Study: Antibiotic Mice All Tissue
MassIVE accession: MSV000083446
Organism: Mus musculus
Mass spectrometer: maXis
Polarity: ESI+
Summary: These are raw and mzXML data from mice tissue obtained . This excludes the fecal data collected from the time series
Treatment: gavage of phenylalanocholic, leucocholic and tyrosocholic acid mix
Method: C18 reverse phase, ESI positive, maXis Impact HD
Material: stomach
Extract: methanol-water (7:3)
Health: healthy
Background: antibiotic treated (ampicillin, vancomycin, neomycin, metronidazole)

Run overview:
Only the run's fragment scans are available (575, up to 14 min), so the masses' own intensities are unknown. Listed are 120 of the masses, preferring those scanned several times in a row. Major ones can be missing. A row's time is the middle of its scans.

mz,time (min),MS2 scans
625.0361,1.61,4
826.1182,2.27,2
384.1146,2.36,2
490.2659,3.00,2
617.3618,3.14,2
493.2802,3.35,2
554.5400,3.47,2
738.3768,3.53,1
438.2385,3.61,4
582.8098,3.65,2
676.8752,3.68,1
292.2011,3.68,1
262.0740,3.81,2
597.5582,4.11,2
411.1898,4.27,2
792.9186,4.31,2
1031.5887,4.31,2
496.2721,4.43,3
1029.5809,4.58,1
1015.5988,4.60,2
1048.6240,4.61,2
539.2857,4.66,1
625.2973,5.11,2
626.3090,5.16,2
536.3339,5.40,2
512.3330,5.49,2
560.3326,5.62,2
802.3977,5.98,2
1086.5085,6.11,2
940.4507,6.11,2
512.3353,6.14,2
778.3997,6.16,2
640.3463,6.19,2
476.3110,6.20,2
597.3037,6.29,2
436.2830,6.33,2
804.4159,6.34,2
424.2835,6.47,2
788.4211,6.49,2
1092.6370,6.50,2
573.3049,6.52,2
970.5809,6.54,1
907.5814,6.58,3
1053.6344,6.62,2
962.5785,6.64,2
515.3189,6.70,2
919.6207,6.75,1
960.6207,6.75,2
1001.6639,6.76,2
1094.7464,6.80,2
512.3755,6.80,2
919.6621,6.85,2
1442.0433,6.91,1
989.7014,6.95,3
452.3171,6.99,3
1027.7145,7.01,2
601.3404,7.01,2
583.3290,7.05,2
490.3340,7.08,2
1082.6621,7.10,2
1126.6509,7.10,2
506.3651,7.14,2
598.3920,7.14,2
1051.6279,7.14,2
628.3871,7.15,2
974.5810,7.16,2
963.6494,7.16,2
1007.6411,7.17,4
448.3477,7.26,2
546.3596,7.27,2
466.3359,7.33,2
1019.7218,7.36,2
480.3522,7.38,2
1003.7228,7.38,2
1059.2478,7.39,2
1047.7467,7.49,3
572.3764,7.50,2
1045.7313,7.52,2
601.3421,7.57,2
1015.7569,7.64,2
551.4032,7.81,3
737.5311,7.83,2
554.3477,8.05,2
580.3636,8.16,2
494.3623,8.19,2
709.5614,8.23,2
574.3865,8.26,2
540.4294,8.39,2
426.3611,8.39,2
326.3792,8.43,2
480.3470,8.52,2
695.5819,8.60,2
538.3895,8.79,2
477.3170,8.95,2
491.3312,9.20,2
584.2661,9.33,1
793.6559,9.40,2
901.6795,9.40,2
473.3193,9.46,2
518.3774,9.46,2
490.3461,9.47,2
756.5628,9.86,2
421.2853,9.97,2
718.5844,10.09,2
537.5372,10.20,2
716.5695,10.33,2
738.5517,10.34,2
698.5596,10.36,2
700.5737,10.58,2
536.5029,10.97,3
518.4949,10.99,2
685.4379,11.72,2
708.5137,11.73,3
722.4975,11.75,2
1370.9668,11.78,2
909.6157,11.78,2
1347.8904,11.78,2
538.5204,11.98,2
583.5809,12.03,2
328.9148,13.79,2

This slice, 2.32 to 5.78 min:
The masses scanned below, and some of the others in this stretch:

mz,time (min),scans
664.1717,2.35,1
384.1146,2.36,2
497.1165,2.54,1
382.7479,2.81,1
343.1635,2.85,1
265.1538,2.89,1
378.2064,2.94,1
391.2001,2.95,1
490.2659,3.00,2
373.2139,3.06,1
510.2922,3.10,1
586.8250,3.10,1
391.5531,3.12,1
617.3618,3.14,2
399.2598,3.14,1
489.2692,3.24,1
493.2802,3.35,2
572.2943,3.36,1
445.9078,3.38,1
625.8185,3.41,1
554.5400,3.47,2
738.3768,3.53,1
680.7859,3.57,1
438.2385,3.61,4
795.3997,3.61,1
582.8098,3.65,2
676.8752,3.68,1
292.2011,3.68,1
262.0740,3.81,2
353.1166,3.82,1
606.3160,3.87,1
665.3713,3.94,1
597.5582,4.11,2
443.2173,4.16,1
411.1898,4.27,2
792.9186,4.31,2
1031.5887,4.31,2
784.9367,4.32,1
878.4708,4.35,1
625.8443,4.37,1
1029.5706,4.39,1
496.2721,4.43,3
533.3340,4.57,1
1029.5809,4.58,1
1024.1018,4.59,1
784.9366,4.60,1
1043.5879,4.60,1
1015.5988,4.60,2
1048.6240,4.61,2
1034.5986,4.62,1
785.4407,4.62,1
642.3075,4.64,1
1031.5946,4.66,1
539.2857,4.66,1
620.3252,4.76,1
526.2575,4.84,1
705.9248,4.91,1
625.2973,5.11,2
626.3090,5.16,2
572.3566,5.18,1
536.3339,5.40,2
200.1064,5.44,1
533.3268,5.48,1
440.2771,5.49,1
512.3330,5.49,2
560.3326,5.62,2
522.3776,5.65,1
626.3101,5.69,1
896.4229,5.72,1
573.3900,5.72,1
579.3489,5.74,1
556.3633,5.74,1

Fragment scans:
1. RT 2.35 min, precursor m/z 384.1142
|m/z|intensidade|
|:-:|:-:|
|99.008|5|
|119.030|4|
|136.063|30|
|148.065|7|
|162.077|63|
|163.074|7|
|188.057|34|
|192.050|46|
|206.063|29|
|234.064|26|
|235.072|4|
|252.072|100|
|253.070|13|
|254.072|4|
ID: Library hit: S-N6-succinyladenosine; C14H17N5O8; [M+H]+; O=C(O)CC(Nc1ncnc2c1ncn2C1OC(CO)C(O)C1O)C(=O)O. Compound class: Nucleosides, nucleotides, and analogues / Purine nucleosides.
Fragment ions: 234.064 = C9H8N5O3+ loss of C5H10O5; 252.072 = C9H10N5O4+ from *n1cnc2c(NC(CC(=O)O)C(=O)O)ncnc21

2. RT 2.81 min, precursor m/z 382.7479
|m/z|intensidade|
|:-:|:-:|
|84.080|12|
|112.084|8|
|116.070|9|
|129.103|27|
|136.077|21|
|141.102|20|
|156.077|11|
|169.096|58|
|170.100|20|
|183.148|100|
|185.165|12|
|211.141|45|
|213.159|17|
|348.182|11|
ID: By mass alone: 116.070 C5H10NO2+, 84.080 C5H10N+.

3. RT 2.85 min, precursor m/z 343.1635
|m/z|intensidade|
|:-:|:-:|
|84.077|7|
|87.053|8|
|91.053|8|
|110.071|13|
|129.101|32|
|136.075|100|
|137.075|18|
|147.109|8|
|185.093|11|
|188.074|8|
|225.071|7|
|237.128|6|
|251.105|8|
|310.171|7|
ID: Ion formula probably C19H23N2O4+. Confidence 0.56.
Fragment ions: 91.053 = C7H7+; 129.101 = C6H13N2O+; 136.075 = C8H10NO+; 185.093 = C8H13N2O3+ loss of C11H10O; 237.128 = C17H17O+ loss of C2H6N2O3

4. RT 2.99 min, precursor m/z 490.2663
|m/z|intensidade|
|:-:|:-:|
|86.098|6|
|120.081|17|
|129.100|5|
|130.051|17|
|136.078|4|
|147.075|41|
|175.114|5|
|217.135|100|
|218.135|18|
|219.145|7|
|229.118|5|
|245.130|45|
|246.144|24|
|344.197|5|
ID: C24H36N5O6+; most likely C24H35N5O6 as [M+H]+. No structure assigned. Confidence 0.97. Class: Polypeptides.
Structure candidates for C24H35N5O6 [M+H]+, most likely first: CC(C)C(NC(=O)C(Cc1ccccc1)NC(=O)C1CCCN1)C(=O)NC(CCC(N)=O)C(=O)O (in silico) 21%; not listed 79%
Fragment ions: 86.098 = C5H12N+; 120.081 = C8H10N+; 130.051 = C5H8NO3+; 217.135 = C13H17N2O+; 219.145 = C8H19N4O3+; 229.118 = C10H17N2O4+; 246.144 = C10H20N3O4+; 344.197 = C19H26N3O3+ loss of C5H10N2O3

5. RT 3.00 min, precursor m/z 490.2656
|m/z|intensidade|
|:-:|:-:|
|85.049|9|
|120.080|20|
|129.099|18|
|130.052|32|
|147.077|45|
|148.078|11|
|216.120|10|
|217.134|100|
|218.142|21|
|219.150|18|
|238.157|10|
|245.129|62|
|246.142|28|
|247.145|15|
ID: C24H36N5O6+; most likely C24H35N5O6 as [M+H]+. No structure assigned. Confidence 0.94. Class: Polypeptides.
Structure candidates for C24H35N5O6 [M+H]+, most likely first: CC(C)C(NC(=O)C(Cc1ccccc1)NC(=O)C1CCCN1)C(=O)NC(CCC(N)=O)C(=O)O (in silico) 21%; not listed 79%
Fragment ions: 120.080 = C8H10N+; 147.077 = C5H11N2O3+; 217.134 = C13H17N2O+; 219.150 = C13H19N2O+; 245.129 = C14H17N2O2+; 246.142 = C10H20N3O4+; 247.145 = C14H19N2O2+

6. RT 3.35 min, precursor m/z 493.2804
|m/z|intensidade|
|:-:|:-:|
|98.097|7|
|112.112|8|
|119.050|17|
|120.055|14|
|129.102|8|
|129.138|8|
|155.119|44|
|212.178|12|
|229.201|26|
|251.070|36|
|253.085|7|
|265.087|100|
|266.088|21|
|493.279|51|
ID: C28H37N4O4+; most likely C28H36N4O4 as [M+H]+. No structure assigned. Confidence 0.92.
Structure candidates for C28H36N4O4 [M+H]+, most likely first: O=C1C2c3cc(ccc3OC2c2ccc(O)cc2)C2CC(O)=NCCCN1CCCCNCCCN2 27%; O=C1CC2NCCCNCCCCN(CCCN1)C(=O)C=Cc1ccc(O)c(c1)Oc1ccc2cc1 15%; O=C1CC2NCCCNCCCCN(CCCN1)C(=O)C1c3c(cccc32)OC1c1ccc(O)cc1 14%; not listed 44%
Fragment ions: 98.097 = C6H12N+; 112.112 = C7H14N+; 119.050 = C8H7O+; 120.055 = C6H6N3+; 129.102 = C6H13N2O+; 129.138 = C7H17N2+; 155.119 = C8H15N2O+; 229.201 = C11H25N4O+; 251.070 = C16H11O3+; 253.085 = C16H13O3+; 265.087 = C17H13O3+; 493.279 = C28H37N4O4+ precursor

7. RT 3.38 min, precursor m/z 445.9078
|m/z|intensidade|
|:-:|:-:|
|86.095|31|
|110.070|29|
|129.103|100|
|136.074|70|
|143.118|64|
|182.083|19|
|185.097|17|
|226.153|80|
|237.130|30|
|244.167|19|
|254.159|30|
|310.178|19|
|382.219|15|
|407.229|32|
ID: By mass alone: 86.095 C5H12N+. Commonly read as 86.095 (leucine or isoleucine immonium), though other structures fit.

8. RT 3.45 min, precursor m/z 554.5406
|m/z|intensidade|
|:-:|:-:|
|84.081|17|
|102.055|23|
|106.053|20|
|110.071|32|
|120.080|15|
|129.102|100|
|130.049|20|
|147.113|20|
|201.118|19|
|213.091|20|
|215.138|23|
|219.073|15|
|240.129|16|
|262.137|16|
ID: By mass alone: 102.055 C4H8NO2+, 84.081 C5H10N+. Commonly read as 84.081 (lysine or pipecolate immonium), though other structures fit.

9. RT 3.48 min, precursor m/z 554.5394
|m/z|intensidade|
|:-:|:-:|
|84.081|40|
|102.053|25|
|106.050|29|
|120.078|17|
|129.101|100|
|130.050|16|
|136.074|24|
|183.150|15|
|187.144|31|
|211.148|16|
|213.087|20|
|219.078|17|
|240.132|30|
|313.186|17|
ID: By mass alone: 84.081 C5H10N+. Commonly read as 84.081 (lysine or pipecolate immonium), though other structures fit.

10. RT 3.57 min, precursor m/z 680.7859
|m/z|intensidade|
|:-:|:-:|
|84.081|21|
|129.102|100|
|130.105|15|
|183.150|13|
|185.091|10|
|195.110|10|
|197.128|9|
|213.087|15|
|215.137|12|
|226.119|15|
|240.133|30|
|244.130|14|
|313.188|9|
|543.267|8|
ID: By mass alone: 84.081 C5H10N+. Commonly read as 84.081 (lysine or pipecolate immonium), though other structures fit.

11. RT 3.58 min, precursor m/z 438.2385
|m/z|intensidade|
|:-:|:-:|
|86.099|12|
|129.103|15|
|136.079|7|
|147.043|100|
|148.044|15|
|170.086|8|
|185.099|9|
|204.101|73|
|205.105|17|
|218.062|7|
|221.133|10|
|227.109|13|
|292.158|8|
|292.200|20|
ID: Likely Dicoumaroyl Spermidine, O=C(C=Cc1ccc(O)cc1)NCCCCNCCCNC(=O)C=Cc1ccc(O)cc1 (C25H31N3O4, [M+H]+). Confidence 0.81.
Structure candidates for C25H31N3O4 [M+H]+, most likely first: Dicoumaroyl Spermidine, O=C(C=Cc1ccc(O)cc1)NCCCCNCCCNC(=O)C=Cc1ccc(O)cc1 81%; not listed 19%
Fragment ions: 129.103 = C6H13N2O+; 147.043 = C9H7O2+ coumaroyl acylium; 204.101 = C12H14NO2+ from *CCCNC(=O)C=Cc1ccc(O)cc1; 218.062 = C15H8NO+; 221.133 = C17H17+; 227.109 = C15H15O2+; 292.200 = C16H26N3O2+ loss of C9H6O2

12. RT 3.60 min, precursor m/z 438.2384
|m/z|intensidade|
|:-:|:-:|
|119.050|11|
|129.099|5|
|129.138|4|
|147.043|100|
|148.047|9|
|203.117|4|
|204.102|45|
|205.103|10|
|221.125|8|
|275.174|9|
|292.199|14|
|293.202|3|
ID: Level 3: C25H31N3O4 | [M+H]+ | Dicoumaroyl Spermidine or isomer | O=C(C=Cc1ccc(O)cc1)NCCCCNCCCNC(=O)C=Cc1ccc(O)cc1. Class: Benzene and substituted derivatives.
Fragment ions: 119.050 = C8H7O+; 129.138 = C7H17N2+; 147.043 = C9H7O2+; 203.117 = C12H15N2O+; 204.102 = C12H14NO2+; 275.174 = C16H23N2O2+ loss of C9H9NO2

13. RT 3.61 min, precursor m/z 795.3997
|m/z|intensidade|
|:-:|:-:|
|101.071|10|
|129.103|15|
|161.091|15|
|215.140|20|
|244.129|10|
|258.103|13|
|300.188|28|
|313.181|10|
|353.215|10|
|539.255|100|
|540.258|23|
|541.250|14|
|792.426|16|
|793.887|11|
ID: By mass alone: 101.071 C4H9N2O+.

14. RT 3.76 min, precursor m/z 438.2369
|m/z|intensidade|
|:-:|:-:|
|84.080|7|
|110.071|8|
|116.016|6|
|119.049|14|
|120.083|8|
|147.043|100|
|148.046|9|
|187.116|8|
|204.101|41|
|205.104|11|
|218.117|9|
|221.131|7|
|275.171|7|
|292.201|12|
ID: Tentatively Dicoumaroyl Spermidine, O=C(C=Cc1ccc(O)cc1)NCCCCNCCCNC(=O)C=Cc1ccc(O)cc1 (C25H31N3O4, [M+H]+). Confidence 0.70. Class: Benzene and substituted derivatives.
Structure candidates for C25H31N3O4 [M+H]+, most likely first: Dicoumaroyl Spermidine, O=C(C=Cc1ccc(O)cc1)NCCCCNCCCNC(=O)C=Cc1ccc(O)cc1 70%; O=C1CC(c2ccc(O)cc2)NCCCN(C(=O)C=Cc2ccc(O)cc2)CCCCN1 7%; not listed 23%
Fragment ions: 84.080 = C5H10N+; 110.071 = C5H8N3+; 119.049 = C8H7O+; 147.043 = C9H7O2+; 204.101 = C12H14NO2+; 218.117 = C13H16NO2+; 292.201 = C16H26N3O2+ loss of C9H6O2

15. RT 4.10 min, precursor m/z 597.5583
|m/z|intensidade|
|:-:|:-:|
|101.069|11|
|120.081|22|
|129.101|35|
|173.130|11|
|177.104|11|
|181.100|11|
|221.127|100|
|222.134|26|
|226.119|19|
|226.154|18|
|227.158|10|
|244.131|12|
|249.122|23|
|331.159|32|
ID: By mass alone: 101.069 C4H9N2O+.

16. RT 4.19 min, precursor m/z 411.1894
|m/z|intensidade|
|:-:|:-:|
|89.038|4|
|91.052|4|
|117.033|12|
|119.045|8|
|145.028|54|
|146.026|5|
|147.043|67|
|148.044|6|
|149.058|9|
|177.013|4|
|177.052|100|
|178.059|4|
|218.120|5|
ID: Likely COc1cc(C=CC(=O)NCCCCNC(=O)C=Cc2ccc(O)cc2)ccc1O (C23H26N2O5, [M+H]+). Confidence 0.73. Class: Cinnamic acids and derivatives. This scan alone may not settle the call.
Structure candidates for C23H26N2O5 [M+H]+, most likely first: COc1cc(C=CC(=O)NCCCCNC(=O)C=Cc2ccc(O)cc2)ccc1O 73%; not listed 27%
Fragment ions: 89.038 = C7H5+; 91.052 = C2H7N2O2+; 117.033 = C8H5O+; 119.045 = C3H7N2O3+; 145.028 = C9H5O2+; 147.043 = C9H7O2+ coumaroyl acylium; 149.058 = C9H9O2+; 218.120 = C13H16NO2+ from *CCCCNC(=O)C=Cc1ccc(O)cc1

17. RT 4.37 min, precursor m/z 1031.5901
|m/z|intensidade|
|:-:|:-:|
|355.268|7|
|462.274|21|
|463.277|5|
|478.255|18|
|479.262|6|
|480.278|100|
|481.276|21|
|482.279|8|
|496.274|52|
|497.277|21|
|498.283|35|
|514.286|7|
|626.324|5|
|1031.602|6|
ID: Ion formula C52H91N2O14S2+; adduct and structure open. Confidence 1.00. Class: Steroids and steroid derivatives.
Fragment ions: 355.268 = C21H39O2S+; 1031.602 = C52H91N2O14S2+ precursor

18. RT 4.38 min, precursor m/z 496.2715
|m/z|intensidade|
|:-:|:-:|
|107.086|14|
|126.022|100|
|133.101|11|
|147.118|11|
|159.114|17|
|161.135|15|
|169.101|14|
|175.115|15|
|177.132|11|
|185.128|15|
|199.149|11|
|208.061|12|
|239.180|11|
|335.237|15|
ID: Ion formula C26H42NO6S+; adduct and structure open. Confidence 0.91. Class: Steroids and steroid derivatives.
Fragment ions: 107.086 = C8H11+; 126.022 = C2H8NO3S+; 133.101 = C10H13+; 147.118 = C11H15+; 161.135 = C9H21S+; 169.101 = C13H13+; 175.115 = C9H19OS+; 177.132 = C9H21OS+; 199.149 = C15H19+

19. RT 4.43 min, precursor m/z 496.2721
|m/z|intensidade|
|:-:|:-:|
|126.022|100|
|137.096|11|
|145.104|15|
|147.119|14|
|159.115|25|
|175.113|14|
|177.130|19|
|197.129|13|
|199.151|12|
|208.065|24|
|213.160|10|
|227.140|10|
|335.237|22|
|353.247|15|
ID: Ion formula C26H42NO6S+; adduct and structure open. Confidence 1.00. Class: Steroids and steroid derivatives.
Fragment ions: 126.022 = C2H8NO3S+; 137.096 = C9H13O+; 145.104 = C8H17S+; 147.119 = C8H19S+; 159.115 = C12H15+; 175.113 = C12H15O+; 177.130 = C9H21OS+; 199.151 = C12H23S+; 208.065 = C7H14NO4S+

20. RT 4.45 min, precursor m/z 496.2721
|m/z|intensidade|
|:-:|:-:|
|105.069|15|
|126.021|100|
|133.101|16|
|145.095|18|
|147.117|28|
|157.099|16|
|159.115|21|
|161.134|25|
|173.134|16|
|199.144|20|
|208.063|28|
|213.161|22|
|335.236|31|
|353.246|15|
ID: Ion formula C26H42NO6S+; adduct and structure open. Confidence 0.99. Class: Steroids and steroid derivatives.
Fragment ions: 105.069 = C8H9+; 126.021 = C2H8NO3S+; 133.101 = C10H13+; 147.117 = C11H15+; 157.099 = C12H13+; 159.115 = C12H15+; 173.134 = C10H21S+; 208.063 = C7H14NO4S+; 213.161 = C16H21+

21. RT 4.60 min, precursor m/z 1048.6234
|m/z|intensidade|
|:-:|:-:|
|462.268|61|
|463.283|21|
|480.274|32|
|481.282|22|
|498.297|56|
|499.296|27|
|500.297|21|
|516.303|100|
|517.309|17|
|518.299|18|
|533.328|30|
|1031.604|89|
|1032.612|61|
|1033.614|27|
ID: Ion formula C52H94N3O14S2+; adduct and structure open. Another ion of the same compound would help confirm this. Confidence 0.91.

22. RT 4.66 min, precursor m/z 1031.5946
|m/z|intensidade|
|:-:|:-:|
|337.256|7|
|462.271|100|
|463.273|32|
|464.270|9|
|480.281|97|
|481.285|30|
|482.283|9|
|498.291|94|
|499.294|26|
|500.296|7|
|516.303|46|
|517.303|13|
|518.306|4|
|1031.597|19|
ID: Ion formula C52H91N2O14S2+; adduct and structure open. Confidence 0.94. Class: Steroids and steroid derivatives.

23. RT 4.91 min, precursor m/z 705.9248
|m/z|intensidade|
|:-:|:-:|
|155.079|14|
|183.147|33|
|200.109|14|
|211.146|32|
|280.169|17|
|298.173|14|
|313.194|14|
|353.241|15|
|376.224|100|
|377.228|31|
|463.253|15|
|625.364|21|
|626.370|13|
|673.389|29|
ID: No confident match or formula.

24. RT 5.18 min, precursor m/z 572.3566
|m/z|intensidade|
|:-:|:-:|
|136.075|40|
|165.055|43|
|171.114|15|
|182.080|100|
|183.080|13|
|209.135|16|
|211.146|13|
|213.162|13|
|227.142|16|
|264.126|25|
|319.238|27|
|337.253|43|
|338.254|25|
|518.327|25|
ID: [M+H]+ of C33H49NO7. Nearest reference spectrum Tyr-CA, CC(CCC(=O)NC(Cc1ccc(O)cc1)C(=O)O)C1CCC2C3C(O)CC4CC(O)CCC4(C)C3CC(O)C12C; the fit is partial, so an isomer is as likely.
Fragment ions: 136.075 = C8H10NO+; 165.055 = C9H9O3+; 182.080 = C9H12NO3+; 211.146 = C16H19+; 213.162 = C16H21+; 227.142 = C16H19O+; 337.253 = C24H33O+; 338.254 = C16H36NO6+; 518.327 = C33H44NO4+ loss of 3 H2O

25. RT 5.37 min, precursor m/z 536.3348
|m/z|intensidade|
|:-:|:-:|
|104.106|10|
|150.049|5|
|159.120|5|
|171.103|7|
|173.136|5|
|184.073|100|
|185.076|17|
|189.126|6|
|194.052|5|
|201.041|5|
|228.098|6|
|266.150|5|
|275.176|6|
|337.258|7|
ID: Likely the lipid PC 18:1 (C26H50NO8P, [M+H]+). Confidence 0.84.
Fragment ions: 104.106 = C5H14NO+; 184.073 = C5H15NO4P+; 189.126 = C13H17O+; 228.098 = C7H19NO5P+; 266.150 = C11H25NO4P+

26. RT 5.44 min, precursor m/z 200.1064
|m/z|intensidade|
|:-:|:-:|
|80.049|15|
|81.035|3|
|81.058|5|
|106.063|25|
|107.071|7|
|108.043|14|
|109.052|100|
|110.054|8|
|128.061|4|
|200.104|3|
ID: C13H14NO+; most likely C13H13NO as [M+H]+. No structure assigned. Confidence 0.97. Class: Benzene and substituted derivatives.
Fragment ions: 80.049 = C5H6N+ loss of C8H8O; 106.063 = C7H8N+ loss of C6H6O; 108.043 = C6H6NO+ loss of C7H8

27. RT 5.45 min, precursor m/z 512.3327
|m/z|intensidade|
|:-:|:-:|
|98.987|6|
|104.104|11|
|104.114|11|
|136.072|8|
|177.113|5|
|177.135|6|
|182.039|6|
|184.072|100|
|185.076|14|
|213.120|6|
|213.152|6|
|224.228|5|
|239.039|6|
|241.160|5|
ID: Ion formula C24H51NO8P+; adduct and structure open. Confidence 0.98. Class: Glycerophospholipids.
Fragment ions: 177.113 = C8H17O4+; 184.072 = C5H15NO4P+; 241.160 = C17H21O+

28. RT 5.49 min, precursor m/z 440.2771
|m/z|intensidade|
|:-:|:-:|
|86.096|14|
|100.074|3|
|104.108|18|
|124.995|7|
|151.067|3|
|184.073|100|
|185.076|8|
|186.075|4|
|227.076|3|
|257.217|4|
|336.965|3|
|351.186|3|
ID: [M+H]+ of LPC 12:0, C20H42NO7P (rule-based lipid annotation).
Fragment ions: 86.096 = C5H12N+; 104.108 = C5H14NO+; 186.075 = C8H12NO4+

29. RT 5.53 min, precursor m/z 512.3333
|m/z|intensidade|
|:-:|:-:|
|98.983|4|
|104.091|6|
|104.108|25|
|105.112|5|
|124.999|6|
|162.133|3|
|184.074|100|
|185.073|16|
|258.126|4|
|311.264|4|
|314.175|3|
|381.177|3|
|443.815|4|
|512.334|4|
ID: C24H51NO8P+; most likely C24H50NO8P as [M+H]+. No structure assigned. Confidence 0.96. Class: Glycerophospholipids.
Fragment ions: 98.983 = H4O4P+; 104.108 = C5H14NO+; 124.999 = C2H6O4P+; 512.334 = C24H51NO8P+ precursor

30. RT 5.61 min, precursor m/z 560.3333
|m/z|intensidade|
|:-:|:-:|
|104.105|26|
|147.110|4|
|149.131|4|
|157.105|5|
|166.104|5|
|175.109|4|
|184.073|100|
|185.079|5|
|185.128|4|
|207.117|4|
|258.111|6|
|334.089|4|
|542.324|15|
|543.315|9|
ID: C28H51NO8P+; most likely C28H50NO8P as [M+H]+. No structure assigned. Confidence 0.95. Class: Glycerophospholipids.
Fragment ions: 104.105 = C5H14NO+; 149.131 = C11H17+; 184.073 = C5H15NO4P+; 207.117 = C16H15+; 542.324 = C28H49NO7P+ loss of H2O

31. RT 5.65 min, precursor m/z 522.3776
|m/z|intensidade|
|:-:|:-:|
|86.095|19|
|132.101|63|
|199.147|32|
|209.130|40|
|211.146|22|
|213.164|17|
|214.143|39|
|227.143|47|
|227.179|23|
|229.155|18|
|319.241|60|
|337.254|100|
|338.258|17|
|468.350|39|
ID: Ion formula C30H52NO6+; adduct and structure open. Confidence 1.00. Class: Steroids and steroid derivatives.
Fragment ions: 86.095 = C5H12N+; 132.101 = C6H14NO2+; 199.147 = C15H19+; 209.130 = C16H17+; 211.146 = C16H19+; 213.164 = C16H21+; 214.143 = C11H20NO3+; 227.143 = C16H19O+; 227.179 = C17H23+; 468.350 = C30H46NO3+ loss of 3 H2O

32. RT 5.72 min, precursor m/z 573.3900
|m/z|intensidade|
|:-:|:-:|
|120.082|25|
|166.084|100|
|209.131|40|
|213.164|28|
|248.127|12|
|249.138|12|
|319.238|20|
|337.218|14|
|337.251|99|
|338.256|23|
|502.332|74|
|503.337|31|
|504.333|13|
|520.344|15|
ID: Tentatively Phe-CA, CC(CCC(=O)NC(Cc1ccccc1)C(=O)O)C1CCC2C3C(O)CC4CC(O)CCC4(C)C3CC(O)C12C (C33H49NO6, [M+NH4]+). Confidence 0.54. Class: Steroids and steroid derivatives.
Structure candidates for C33H49NO6 [M+NH4]+, most likely first: Phe-CA, CC(CCC(=O)NC(Cc1ccccc1)C(=O)O)C1CCC2C3C(O)CC4CC(O)CCC4(C)C3CC(O)C12C 54%; not listed 46%
Fragment ions: 120.082 = C8H10N+; 209.131 = C16H17+; 213.164 = C16H21+; 248.127 = C14H18NO3+; 249.138 = C17H17N2+; 337.218 = C23H29O2+; 502.332 = C33H44NO3+; 504.333 = C29H46NO6+ loss of C4H7N; 520.344 = C33H46NO4+ loss of 2 H2O + NH3

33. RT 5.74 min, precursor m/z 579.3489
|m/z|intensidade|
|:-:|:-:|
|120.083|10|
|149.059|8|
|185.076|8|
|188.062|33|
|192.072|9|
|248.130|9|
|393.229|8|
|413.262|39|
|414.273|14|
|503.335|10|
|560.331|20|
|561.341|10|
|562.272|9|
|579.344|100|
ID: Neutral losses: H2O to 561.341.

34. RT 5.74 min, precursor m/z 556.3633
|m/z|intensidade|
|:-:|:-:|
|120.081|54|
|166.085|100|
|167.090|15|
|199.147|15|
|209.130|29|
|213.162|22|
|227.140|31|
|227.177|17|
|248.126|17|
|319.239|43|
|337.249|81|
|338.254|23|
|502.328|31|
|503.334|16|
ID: Appears at about the same time as scan 32, and together they fit one molecule, C33H49NO6, as [M+NH4]+ there and [M+H]+ here. Level 2: Phe-CA | C33H49NO6 | [M+H]+ | CC(CCC(=O)NC(Cc1ccccc1)C(=O)O)C1CCC2C3C(O)CC4CC(O)CCC4(C)C3CC(O)C12C.
Fragment ions: 120.081 = C8H10N+ phenylalanine immonium; 166.085 = C9H12NO2+ from *NC(Cc1ccccc1)C(=O)O; 199.147 = C15H19+; 209.130 = C16H17+; 213.162 = C16H21+; 227.177 = C17H23+; 248.126 = C14H18NO3+ from *C(C)CCC(=O)NC(Cc1ccccc1)C(=O)O; 337.249 = C24H33O+; 502.328 = C33H44NO3+ loss of 3 H2O; 503.334 = C30H47O6+ loss of C3H3N

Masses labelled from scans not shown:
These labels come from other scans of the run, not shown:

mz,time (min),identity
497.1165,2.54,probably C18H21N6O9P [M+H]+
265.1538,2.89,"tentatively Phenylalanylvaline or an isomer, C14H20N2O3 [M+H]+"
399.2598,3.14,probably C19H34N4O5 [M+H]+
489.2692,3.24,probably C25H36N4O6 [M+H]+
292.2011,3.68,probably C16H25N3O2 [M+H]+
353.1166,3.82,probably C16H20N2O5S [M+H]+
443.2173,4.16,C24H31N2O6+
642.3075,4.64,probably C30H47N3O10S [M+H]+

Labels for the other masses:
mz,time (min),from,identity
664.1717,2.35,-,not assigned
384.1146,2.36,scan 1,"putatively S-N6-succinyladenosine, C14H17N5O8 [M+H]+"
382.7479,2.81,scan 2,not assigned
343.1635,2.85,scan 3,tentatively C19H23N2O4+
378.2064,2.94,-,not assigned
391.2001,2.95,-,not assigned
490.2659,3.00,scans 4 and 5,probably C24H35N5O6 [M+H]+
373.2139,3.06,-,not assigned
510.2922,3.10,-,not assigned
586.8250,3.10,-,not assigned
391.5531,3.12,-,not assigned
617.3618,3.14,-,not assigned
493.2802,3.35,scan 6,probably C28H36N4O4 [M+H]+
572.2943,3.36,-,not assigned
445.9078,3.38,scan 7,not assigned
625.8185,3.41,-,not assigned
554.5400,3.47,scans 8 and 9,not assigned
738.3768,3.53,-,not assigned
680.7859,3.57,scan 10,not assigned
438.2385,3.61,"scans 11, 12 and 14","likely Dicoumaroyl Spermidine, C25H31N3O4 [M+H]+"
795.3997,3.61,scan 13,not assigned
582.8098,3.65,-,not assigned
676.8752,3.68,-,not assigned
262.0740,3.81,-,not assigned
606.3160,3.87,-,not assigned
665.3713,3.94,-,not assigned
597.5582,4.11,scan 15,not assigned
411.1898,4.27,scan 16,"likely COc1cc(C=CC(=O)NCCCCNC(=O)C=Cc2ccc(O)cc2)ccc1O, C23H26N2O5 [M+H]+"
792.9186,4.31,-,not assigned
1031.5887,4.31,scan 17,C52H91N2O14S2+
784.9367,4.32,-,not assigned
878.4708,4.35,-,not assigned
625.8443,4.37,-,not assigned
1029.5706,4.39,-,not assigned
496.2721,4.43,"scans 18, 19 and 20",C26H42NO6S+
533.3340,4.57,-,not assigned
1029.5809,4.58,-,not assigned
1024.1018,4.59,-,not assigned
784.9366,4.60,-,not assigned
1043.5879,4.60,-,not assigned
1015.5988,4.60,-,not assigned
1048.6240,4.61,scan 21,probably C52H94N3O14S2+
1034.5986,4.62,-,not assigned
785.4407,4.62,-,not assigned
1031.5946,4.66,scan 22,C52H91N2O14S2+
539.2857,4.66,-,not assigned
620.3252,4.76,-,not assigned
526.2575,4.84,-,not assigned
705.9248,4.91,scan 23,not assigned
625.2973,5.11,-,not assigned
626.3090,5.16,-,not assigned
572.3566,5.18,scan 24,"tentatively Tyr-CA or an isomer, C33H49NO7 [M+H]+"
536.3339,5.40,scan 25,"likely PC 18:1, C26H50NO8P [M+H]+"
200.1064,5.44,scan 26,probably C13H13NO [M+H]+
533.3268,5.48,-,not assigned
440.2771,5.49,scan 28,"LPC 12:0, C20H42NO7P [M+H]+"
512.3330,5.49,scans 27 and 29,probably C24H50NO8P [M+H]+
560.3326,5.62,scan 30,probably C28H50NO8P [M+H]+
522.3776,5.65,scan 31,C30H52NO6+
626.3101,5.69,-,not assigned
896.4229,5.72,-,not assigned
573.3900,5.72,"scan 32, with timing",probably [M+NH4]+ of the molecule that gives 556.3633 (putatively Phe-CA)
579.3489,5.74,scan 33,not assigned
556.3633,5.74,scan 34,"putatively Phe-CA, C33H49NO6 [M+H]+"

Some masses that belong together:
- At 5.74 min, 2 masses probably come from one molecule, putatively Phe-CA (C33H49NO6): 556.3633 [M+H]+ and 573.3900 [M+NH4]+.